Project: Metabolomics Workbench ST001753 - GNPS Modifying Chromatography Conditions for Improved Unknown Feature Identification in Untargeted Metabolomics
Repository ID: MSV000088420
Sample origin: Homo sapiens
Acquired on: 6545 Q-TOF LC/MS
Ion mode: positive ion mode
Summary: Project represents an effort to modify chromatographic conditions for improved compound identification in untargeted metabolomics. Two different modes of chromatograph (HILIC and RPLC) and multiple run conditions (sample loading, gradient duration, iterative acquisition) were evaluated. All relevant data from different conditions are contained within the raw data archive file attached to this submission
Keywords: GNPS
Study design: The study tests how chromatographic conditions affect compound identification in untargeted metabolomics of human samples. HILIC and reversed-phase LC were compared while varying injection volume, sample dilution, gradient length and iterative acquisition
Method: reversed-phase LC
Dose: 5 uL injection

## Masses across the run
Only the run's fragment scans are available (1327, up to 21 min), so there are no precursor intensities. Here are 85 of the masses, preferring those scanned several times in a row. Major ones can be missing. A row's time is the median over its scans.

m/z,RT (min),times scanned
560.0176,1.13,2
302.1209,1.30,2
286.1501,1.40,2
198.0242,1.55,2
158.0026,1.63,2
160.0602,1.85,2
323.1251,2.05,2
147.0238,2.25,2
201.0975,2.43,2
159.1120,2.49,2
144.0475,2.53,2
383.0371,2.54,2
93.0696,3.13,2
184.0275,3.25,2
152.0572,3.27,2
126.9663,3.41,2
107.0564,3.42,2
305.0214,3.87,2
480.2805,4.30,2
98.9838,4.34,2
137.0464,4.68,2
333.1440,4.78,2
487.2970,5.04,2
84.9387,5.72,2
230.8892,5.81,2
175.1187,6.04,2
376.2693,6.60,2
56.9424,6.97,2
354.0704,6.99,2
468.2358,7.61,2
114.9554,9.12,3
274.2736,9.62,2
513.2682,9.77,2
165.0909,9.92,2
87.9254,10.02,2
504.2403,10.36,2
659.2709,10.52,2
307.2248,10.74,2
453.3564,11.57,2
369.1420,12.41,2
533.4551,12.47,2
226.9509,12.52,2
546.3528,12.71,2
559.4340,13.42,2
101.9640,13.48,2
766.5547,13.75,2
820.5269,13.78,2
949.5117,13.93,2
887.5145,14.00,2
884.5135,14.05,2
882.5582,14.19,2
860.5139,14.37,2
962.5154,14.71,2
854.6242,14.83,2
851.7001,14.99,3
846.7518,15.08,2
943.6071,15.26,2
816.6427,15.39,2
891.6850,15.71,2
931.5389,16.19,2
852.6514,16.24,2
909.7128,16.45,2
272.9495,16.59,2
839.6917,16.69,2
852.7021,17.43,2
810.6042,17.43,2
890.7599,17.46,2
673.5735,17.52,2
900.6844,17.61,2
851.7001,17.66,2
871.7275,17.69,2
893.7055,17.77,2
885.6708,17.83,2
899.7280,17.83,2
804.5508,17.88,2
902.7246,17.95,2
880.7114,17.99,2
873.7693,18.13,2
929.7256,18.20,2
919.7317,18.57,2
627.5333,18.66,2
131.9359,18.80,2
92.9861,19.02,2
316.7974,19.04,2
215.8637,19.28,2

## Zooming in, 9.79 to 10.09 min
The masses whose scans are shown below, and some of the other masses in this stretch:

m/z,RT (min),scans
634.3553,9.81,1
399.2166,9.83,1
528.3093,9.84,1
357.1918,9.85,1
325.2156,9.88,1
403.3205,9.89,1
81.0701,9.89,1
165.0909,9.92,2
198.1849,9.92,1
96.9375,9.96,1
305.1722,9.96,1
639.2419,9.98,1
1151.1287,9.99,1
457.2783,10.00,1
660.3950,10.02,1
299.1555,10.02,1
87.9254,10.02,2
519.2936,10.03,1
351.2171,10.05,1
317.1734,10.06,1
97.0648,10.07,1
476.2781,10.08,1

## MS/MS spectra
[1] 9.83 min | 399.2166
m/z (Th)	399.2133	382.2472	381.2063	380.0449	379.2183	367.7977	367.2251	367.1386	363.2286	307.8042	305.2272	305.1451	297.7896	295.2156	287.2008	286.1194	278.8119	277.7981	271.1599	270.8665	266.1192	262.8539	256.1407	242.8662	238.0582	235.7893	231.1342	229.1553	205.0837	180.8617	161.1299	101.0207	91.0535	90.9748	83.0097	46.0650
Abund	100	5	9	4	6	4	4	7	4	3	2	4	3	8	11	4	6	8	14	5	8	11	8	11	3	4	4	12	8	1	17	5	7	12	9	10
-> Precursor loses H2O to 381.2063. Fragments with one fitting formula: 46.0650 C2H8N+.

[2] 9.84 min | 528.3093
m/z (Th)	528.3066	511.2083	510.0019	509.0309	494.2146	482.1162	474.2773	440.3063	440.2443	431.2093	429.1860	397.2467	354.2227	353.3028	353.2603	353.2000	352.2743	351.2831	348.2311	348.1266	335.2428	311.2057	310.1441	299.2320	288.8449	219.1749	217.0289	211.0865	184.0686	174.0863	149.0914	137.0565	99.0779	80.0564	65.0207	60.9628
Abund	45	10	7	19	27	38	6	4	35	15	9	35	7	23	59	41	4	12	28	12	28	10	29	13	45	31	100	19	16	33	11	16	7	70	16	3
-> Fragments with one fitting formula: 174.0863 C6H12N3O3+, 149.0914 C5H13N2O3+.

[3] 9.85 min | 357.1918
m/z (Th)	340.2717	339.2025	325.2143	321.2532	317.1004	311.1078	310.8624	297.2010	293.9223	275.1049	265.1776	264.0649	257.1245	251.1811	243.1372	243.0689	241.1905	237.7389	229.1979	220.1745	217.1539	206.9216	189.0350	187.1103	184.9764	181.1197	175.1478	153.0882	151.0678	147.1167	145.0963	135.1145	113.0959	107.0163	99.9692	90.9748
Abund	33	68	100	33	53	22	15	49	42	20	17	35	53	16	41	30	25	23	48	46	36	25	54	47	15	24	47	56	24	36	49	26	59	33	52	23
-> Fragments with one fitting formula: 147.1167 C11H15+, 145.0963 C6H13N2O2+.

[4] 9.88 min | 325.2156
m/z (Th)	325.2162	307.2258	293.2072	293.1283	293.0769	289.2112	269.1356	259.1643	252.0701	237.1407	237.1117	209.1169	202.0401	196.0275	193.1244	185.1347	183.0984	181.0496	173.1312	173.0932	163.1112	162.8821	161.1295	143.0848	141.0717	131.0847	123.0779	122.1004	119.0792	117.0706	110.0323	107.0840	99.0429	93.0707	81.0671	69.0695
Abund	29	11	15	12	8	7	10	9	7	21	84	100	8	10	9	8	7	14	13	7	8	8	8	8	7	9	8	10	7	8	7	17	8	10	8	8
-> Fragments with one fitting formula: 143.0848 C11H11+, 117.0706 C9H9+, 93.0707 C7H9+, 69.0695 C5H9+.

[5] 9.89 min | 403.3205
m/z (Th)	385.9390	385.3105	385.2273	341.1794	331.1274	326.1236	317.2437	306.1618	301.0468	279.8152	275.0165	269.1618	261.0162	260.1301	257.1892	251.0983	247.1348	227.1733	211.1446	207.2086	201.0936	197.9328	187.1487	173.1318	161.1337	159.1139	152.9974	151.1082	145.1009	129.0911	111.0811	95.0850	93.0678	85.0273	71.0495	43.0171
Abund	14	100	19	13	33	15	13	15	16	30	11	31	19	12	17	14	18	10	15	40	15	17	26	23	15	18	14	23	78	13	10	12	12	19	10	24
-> Ion formula C26H43O3+; adduct and structure open.

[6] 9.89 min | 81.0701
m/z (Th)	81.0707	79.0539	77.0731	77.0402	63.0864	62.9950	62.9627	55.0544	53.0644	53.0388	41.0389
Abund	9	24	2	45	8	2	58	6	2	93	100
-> Tentative composition C6H9+.
Assigned peaks: 41.0389 C3H5+; 53.0388 C4H5+; 55.0544 C4H7+; 81.0707 C6H9+ (precursor)

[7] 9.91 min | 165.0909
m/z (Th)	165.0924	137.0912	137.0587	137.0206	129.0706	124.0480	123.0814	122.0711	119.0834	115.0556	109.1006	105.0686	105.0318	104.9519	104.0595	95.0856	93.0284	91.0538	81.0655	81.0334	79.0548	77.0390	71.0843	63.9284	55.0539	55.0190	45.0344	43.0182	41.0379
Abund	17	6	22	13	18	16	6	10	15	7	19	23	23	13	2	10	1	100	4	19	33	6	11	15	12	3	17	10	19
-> Likely formula C10H12O2 ([M+H]+, ion C10H13O2+).
Possible structures for C10H12O2 [M+H]+ (probability): 4-phenylbutyric acid, O=C(O)CCCc1ccccc1 16%; other 84%
Assigned peaks: 41.0379 C3H5+; 43.0182 C2H3O+; 45.0344 C2H5O+; 55.0539 C4H7+; 77.0390 C6H5+; 79.0548 C6H7+; 81.0334 C5H5O+; 91.0538 C7H7+; 95.0856 C7H11+; 105.0686 C8H9+; 109.1006 C8H13+; 123.0814 C8H11O+; 129.0706 C10H9+; 137.0587 C8H9O2+; 165.0924 C10H13O2+ (precursor)

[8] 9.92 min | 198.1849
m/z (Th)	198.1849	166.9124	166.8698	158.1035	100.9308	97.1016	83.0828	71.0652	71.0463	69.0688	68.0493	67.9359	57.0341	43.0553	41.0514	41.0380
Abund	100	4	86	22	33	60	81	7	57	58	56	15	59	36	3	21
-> Likely formula C12H23NO ([M+H]+, ion C12H24NO+).

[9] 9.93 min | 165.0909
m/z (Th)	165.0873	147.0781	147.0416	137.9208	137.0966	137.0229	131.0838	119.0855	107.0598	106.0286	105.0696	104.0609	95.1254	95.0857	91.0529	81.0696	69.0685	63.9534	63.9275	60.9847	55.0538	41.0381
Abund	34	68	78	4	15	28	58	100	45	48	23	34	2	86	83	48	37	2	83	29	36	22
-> Ion formula C10H13O2+; adduct and structure open.

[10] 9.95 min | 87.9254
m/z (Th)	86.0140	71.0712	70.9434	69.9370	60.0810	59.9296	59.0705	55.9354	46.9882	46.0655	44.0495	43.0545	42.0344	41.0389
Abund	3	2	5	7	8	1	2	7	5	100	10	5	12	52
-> Not annotated.

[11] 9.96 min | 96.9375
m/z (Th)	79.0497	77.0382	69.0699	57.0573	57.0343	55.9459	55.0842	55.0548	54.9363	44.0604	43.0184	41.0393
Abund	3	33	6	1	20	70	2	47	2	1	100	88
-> Unknown.

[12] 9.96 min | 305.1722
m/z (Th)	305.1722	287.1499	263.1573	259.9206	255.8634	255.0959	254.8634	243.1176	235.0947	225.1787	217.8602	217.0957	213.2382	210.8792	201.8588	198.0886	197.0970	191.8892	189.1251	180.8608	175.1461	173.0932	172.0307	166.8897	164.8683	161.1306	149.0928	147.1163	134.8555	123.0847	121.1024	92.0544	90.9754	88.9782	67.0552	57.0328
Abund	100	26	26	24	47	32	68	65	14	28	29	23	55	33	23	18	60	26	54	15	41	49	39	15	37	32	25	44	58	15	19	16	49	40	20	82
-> Fragments with one fitting formula: 147.1163 C11H15+, 67.0552 C5H7+, 57.0328 C3H5O+.

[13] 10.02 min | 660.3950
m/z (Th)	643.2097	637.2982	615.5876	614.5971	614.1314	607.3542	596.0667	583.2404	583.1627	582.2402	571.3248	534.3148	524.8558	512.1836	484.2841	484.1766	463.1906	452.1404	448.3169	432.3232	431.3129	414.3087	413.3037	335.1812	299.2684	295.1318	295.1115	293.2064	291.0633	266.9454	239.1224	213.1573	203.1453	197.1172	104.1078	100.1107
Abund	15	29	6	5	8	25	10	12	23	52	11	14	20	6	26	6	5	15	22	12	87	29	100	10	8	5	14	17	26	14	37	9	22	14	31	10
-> Tentative composition C33H58NO12+. Some main peaks are unassigned, so the spectrum may be mixed.

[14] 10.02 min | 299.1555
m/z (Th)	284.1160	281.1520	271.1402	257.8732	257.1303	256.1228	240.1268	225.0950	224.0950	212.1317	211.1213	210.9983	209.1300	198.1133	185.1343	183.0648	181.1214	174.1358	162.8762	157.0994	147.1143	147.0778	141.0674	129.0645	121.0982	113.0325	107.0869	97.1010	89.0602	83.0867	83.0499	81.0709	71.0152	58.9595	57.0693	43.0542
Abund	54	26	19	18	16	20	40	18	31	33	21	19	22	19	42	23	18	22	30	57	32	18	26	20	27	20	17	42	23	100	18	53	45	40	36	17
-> Fragments with one fitting formula: 97.1010 C7H13+, 89.0602 C4H9O2+, 83.0499 C5H7O+, 81.0709 C6H9+, 57.0693 C4H9+, 43.0542 C3H7+. Possible markers: 89.0602 (polyethylene glycol unit).

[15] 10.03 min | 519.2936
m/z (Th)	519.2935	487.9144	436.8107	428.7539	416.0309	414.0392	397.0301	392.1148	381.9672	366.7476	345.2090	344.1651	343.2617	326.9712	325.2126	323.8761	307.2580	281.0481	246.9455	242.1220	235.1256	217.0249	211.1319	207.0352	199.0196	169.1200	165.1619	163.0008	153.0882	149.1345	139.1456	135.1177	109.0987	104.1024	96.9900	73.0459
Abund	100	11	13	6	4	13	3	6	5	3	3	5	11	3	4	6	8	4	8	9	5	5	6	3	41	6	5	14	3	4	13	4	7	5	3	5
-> Tentative composition C27H44NaO8+.

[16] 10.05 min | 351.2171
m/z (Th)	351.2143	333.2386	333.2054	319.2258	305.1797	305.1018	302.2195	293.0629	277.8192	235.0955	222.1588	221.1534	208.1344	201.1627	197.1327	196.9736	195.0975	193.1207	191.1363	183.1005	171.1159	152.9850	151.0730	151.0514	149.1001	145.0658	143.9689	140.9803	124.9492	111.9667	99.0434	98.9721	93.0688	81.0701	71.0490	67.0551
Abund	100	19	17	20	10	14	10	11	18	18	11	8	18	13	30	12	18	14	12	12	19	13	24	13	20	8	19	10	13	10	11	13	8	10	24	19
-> Likely formula C20H30O5 ([M+H]+, ion C20H31O5+).

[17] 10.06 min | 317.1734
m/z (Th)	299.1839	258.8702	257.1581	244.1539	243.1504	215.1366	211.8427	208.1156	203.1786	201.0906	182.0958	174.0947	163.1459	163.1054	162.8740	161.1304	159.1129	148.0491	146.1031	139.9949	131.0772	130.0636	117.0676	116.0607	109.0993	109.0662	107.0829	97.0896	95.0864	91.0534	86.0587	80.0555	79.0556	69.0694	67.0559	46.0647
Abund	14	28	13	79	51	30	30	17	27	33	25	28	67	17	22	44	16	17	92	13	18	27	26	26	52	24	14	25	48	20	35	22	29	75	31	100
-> Fragments with one fitting formula: 95.0864 C7H11+, 86.0587 C4H8NO+, 69.0694 C5H9+, 46.0647 C2H8N+.

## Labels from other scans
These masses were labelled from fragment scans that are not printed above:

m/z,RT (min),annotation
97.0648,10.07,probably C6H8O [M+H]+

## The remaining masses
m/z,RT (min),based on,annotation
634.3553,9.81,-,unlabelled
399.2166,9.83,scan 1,unlabelled
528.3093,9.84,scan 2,unlabelled
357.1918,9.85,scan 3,unlabelled
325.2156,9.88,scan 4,unlabelled
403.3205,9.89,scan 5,probably C26H43O3+
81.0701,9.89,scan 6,tentatively C6H9+
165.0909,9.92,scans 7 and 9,probably C10H12O2 [M+H]+
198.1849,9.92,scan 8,probably C12H23NO [M+H]+
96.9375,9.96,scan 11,unlabelled
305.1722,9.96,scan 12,unlabelled
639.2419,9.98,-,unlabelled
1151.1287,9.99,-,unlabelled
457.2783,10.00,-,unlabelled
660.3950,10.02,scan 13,tentatively C33H58NO12+ (the spectrum may be mixed)
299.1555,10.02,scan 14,unlabelled
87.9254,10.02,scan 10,unlabelled
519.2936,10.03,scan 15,tentatively C27H44NaO8+
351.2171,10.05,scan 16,probably C20H30O5 [M+H]+
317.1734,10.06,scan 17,unlabelled
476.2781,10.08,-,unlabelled